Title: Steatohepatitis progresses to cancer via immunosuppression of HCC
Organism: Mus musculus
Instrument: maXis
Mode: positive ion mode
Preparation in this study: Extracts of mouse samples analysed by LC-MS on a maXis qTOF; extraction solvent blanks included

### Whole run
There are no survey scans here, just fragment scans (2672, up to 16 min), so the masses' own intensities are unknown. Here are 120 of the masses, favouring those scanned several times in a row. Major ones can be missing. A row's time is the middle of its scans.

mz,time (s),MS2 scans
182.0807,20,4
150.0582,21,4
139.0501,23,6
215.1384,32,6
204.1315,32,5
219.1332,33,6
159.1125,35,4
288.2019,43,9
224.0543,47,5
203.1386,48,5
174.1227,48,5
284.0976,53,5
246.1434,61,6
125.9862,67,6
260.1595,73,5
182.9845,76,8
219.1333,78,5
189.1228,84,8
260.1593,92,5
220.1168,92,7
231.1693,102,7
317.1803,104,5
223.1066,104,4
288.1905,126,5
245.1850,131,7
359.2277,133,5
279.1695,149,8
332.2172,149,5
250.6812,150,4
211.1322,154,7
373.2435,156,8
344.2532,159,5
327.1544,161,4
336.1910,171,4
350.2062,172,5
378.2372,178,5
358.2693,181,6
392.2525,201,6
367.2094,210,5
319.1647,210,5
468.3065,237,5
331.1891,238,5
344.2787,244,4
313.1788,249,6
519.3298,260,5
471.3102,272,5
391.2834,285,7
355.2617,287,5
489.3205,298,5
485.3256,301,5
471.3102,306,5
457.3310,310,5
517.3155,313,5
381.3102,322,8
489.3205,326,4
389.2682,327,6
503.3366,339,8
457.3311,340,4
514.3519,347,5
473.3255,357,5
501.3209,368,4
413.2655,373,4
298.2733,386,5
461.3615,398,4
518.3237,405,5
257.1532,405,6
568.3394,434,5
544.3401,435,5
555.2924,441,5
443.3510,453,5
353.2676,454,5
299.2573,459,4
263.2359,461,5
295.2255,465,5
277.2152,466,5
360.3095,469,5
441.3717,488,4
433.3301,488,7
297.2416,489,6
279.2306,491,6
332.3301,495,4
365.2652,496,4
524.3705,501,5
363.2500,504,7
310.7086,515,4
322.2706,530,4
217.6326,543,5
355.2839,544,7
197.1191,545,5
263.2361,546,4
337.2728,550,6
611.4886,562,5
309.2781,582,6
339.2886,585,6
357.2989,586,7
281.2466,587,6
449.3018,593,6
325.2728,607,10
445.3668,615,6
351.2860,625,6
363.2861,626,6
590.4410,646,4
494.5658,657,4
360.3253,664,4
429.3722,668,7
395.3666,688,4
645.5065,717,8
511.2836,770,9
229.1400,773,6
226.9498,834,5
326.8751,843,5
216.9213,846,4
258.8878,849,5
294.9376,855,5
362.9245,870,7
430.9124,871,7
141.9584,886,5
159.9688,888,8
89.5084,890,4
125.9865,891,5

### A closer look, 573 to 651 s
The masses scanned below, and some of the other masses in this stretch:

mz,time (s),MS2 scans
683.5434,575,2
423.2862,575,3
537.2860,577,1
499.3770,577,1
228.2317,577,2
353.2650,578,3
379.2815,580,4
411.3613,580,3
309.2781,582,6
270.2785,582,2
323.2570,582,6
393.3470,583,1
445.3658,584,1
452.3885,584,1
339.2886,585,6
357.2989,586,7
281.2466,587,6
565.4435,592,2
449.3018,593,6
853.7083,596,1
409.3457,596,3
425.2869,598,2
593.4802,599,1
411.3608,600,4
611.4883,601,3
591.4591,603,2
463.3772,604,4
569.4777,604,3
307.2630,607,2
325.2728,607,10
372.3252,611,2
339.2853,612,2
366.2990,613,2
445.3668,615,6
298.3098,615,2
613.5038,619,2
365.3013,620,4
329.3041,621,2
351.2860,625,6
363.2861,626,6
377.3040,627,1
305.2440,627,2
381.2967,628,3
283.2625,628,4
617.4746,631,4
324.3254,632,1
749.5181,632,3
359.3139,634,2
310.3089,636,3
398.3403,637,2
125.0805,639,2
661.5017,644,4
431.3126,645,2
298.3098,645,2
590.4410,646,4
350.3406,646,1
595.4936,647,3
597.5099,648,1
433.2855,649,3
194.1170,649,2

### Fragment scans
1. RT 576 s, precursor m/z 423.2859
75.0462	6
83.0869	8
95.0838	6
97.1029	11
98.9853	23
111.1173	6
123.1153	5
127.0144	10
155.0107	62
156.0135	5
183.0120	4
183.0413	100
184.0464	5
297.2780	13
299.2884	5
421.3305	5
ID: Best ion formula, uncertain: C21H44O6P+. A better scan would help confirm this.

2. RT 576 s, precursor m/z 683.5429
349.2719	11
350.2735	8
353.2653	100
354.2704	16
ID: Best ion formula, uncertain: C38H76NaO8+.

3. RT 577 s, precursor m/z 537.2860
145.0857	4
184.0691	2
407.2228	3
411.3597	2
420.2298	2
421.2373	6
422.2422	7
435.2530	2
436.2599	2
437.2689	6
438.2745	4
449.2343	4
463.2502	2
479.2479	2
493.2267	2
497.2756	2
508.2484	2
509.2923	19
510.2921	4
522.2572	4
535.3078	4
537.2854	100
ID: Mass differences fit CO to 509.2923. Fragments: 509.2923 C32H37N4O2+, 449.2343 C29H29N4O+, 437.2689 C29H33N4+, 422.2422 C25H32N3O3+, 421.2373 C28H29N4+, 145.0857 C7H13O3+. Ion C33H37N4O3+, likely [M+H]+ of C33H36N4O3; structure open. Class: Tetrapyrroles and derivatives.

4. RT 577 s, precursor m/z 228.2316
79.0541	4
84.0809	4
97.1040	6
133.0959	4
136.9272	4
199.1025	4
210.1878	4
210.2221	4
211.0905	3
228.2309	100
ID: Mass differences fit H2O to 210.2221. Best ion formula, uncertain: C14H30NO+.

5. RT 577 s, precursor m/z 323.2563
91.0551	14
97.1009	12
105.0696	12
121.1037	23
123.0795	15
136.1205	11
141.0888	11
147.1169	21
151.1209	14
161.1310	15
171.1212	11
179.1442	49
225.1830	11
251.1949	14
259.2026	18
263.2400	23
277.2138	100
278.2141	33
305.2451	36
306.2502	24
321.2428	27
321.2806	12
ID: Mass differences fit H2O to 305.2451, C2H6O to 277.2138. Peaks explained: 305.2451 C20H33O2+, 147.1169 C11H15+, 123.0795 C8H11O+, 105.0696 C8H9+. The ion is C20H35O3+.

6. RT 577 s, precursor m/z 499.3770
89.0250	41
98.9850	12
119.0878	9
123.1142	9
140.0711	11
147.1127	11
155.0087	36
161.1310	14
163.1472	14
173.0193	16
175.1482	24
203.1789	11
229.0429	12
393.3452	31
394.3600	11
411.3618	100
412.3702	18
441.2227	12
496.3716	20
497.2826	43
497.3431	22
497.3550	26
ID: Fragments: 411.3618 C29H47O+, 175.1482 C13H19+. Best ion formula, uncertain: C32H51O4+. Some main peaks are unassigned, so the spectrum may be mixed.

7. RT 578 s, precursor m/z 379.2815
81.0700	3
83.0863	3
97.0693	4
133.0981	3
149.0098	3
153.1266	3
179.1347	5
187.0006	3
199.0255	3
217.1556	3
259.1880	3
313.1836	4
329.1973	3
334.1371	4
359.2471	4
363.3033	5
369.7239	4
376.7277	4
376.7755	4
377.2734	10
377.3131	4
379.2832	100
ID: The ion is C21H40NaO4+. Another ion of the same compound would help confirm this.

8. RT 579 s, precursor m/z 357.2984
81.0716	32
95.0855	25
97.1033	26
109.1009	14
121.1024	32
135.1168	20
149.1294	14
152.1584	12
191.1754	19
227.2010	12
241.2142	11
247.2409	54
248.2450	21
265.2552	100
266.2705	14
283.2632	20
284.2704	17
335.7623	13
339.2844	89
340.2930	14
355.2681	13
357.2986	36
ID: The ion is C21H41O4+. A better scan would help confirm this.

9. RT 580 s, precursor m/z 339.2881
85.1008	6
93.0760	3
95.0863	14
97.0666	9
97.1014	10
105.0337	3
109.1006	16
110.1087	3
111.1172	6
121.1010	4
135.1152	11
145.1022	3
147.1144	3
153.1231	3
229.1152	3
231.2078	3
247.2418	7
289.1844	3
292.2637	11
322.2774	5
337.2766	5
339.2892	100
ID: Assigned ions: 109.1006 C8H13+, 97.1014 C7H13+, 95.0863 C7H11+. The ion is C21H39O3+.

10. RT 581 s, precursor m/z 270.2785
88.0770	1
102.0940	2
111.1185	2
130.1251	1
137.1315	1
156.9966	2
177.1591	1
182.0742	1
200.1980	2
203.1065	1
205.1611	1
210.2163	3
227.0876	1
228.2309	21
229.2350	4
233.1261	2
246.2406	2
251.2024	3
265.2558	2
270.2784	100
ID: Mass differences fit C3H6 to 228.2309. Fragment formulas: 228.2309 C14H30NO+, 137.1315 C10H17+. Ion C17H36NO+, likely [M+H]+ of C17H35NO; structure open.

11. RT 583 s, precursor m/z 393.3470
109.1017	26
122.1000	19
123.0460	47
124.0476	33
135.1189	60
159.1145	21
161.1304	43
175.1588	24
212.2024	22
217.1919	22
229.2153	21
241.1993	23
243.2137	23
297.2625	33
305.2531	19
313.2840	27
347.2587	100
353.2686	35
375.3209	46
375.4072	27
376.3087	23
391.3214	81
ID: Low-mass fragments fit 109.1017 C8H13+. No formula scored well. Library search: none.

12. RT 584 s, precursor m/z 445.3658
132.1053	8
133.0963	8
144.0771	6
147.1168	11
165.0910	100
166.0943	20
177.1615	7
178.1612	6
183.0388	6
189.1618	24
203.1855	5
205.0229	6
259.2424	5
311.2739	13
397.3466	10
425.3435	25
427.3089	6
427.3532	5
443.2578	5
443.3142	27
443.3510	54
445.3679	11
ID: Assigned ions: 311.2739 C23H35+, 165.0910 C10H13O2+. Best ion formula, uncertain: C29H49O3+.

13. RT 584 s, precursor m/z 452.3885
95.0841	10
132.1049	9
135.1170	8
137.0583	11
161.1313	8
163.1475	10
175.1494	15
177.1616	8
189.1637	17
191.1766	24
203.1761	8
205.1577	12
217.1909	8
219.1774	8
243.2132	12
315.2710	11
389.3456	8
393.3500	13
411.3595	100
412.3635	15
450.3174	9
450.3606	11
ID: Low-mass fragments fit 163.1475 C12H19+, 161.1313 C12H17+, 135.1170 C10H15+. Tentative formulas, best first: C31H50NO+, score 0.30. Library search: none.

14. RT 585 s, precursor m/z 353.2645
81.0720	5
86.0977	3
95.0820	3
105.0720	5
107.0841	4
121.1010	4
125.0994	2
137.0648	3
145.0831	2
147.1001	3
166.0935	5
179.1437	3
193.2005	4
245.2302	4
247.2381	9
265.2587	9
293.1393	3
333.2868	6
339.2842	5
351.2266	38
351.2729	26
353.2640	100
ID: Best ion formula, uncertain: C19H38NaO4+. Another ion of the same compound would help confirm this.

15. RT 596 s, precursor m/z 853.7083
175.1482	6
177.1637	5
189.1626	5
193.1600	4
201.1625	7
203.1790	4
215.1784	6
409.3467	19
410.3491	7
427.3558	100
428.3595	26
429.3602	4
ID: Assigned product ions: 427.3558 C29H47O2+, 409.3467 C29H45O+. Best ion formula, uncertain: C58H93O4+.

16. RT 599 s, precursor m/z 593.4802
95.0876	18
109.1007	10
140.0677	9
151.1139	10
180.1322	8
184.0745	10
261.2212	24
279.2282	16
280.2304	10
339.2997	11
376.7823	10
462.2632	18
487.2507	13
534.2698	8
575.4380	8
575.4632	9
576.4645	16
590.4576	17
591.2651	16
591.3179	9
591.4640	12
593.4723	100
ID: Low-mass fragments fit 109.1007 C8H13+. No formula scored well. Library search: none.

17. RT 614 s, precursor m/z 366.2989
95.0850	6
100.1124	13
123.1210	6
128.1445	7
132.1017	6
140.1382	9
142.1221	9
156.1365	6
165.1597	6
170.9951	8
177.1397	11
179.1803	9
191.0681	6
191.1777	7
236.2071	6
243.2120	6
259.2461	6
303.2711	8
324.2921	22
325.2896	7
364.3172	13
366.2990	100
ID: Peaks explained: 142.1221 C8H16NO+, 132.1017 C6H14NO2+, 100.1124 C6H14N+, 95.0850 C7H11+. Best ion formula, uncertain: C22H40NO3+.

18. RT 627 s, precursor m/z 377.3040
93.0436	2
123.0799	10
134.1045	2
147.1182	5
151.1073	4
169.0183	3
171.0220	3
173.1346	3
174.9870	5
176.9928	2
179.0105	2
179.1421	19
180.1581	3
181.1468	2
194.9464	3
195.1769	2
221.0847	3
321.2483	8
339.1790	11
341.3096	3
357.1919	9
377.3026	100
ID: Fragments: 179.1421 C12H19O+, 123.0799 C8H11O+. The ion is C24H41O3+.

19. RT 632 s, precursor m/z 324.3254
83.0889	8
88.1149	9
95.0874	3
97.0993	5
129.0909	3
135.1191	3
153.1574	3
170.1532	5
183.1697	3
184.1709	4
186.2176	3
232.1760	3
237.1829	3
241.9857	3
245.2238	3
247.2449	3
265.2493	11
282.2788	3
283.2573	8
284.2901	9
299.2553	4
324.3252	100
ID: Mass differences fit C3H6 to 282.2788. Best ion formula, uncertain: C21H42NO+. A better scan would help confirm this.

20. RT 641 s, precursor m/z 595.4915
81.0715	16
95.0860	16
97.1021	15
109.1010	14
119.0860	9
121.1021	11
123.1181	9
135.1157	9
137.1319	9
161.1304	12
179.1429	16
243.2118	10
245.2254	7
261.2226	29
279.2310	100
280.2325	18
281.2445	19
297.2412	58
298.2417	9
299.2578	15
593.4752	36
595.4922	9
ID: Fragments: 297.2412 C18H33O3+, 279.2310 C18H31O2+. Ion C36H67O6+, likely [M+H]+ of C36H66O6; structure open.
Structure candidates for C36H66O6 [M+H]+, most likely first: CCCCCCC(O)CC1OC1CCCCCCCC(=O)OC(CC=CCCCCCCCC(=O)O)CCCCCC (7%) | something else (93%)

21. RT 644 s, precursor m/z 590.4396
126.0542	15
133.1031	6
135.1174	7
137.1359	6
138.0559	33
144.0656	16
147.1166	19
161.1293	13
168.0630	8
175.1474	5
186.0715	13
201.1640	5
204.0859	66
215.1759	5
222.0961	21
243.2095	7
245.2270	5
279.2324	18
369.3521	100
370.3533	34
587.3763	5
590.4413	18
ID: Assigned product ions: 369.3521 C27H45+, 279.2324 C18H31O2+, 222.0961 C8H16NO6+, 204.0859 C8H14NO5+, 147.1166 C11H15+, 144.0656 C6H10NO3+. [M+H]+ of C35H59NO6; best candidate, uncertain: CC(=O)NC1C(OC2CCC3(C)C(=CCC4C3CCC3(C)C(C(C)CCCC(C)C)CCC43)C2)OC(CO)C(O)C1O.
Structure candidates for C35H59NO6 [M+H]+, most likely first: CC(=O)NC1C(OC2CCC3(C)C(=CCC4C3CCC3(C)C(C(C)CCCC(C)C)CCC43)C2)OC(CO)C(O)C1O (68%) | something else (32%)

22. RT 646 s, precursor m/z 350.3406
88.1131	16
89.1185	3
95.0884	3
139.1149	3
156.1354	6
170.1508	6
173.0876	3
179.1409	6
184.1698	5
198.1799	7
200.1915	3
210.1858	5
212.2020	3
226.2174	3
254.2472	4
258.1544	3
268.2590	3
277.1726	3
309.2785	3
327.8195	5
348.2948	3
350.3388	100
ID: Fragments: 210.1858 C13H24NO+, 184.1698 C11H22NO+. The ion is C23H44NO+.

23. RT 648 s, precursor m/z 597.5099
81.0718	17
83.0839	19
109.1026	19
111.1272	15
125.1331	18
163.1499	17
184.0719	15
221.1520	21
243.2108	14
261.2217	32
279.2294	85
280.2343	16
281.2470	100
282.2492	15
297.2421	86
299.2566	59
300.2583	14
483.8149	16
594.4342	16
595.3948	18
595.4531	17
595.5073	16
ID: Best ion formula, uncertain: C36H69O6+. A better scan would help confirm this.

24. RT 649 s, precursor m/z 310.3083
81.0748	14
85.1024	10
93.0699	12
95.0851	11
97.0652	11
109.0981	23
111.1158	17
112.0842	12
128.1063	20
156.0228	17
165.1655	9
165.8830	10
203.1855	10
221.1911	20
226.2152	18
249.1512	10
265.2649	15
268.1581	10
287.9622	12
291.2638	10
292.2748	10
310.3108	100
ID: Best ion formula, uncertain: C20H40NO+. A better scan would help confirm this.

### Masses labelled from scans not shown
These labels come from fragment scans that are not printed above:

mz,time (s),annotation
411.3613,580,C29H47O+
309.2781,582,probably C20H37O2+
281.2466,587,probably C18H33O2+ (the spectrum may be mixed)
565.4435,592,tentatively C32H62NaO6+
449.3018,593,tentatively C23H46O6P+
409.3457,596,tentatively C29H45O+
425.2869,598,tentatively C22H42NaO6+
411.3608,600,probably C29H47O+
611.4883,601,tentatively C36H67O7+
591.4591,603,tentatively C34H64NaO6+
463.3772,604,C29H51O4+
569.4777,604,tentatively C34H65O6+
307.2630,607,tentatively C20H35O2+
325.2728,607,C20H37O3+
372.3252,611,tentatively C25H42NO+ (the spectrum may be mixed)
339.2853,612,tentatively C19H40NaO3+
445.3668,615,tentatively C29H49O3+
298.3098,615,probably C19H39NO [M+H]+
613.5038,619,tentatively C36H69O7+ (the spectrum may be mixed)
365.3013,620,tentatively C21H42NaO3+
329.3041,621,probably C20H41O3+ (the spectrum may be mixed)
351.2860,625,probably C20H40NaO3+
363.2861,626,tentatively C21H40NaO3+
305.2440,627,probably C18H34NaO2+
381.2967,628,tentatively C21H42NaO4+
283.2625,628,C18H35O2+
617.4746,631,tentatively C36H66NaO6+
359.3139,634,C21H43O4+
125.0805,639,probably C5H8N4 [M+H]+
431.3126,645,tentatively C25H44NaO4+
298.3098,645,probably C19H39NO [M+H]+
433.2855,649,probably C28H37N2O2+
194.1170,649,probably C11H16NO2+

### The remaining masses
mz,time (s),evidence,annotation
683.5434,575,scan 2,tentatively C38H76NaO8+
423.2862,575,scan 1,tentatively C21H44O6P+
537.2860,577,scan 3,probably C33H36N4O3 [M+H]+
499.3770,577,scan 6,tentatively C32H51O4+ (the spectrum may be mixed)
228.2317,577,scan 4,tentatively C14H30NO+
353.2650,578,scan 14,tentatively C19H38NaO4+
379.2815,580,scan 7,probably C21H40NaO4+
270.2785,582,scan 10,probably C17H35NO [M+H]+
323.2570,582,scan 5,probably C20H35O3+
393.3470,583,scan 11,unknown
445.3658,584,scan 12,tentatively C29H49O3+
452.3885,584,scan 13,unknown
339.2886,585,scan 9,probably C21H39O3+
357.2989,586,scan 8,probably C21H41O4+
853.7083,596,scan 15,tentatively C58H93O4+
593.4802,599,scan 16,unknown
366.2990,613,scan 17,tentatively C22H40NO3+
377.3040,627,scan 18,probably C24H41O3+
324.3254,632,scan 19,tentatively C21H42NO+
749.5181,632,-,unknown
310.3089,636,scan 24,tentatively C20H40NO+
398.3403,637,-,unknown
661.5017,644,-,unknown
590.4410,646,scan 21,"tentatively CC(=O)NC1C(OC2CCC3(C)C(=CCC4C3CCC3(C)C(C(C)CCCC(C)C)CCC43)C2)OC(CO)C(O)C1O, C35H59NO6 [M+H]+"
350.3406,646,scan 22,probably C23H44NO+
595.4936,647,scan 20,probably C36H66O6 [M+H]+
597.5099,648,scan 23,tentatively C36H69O6+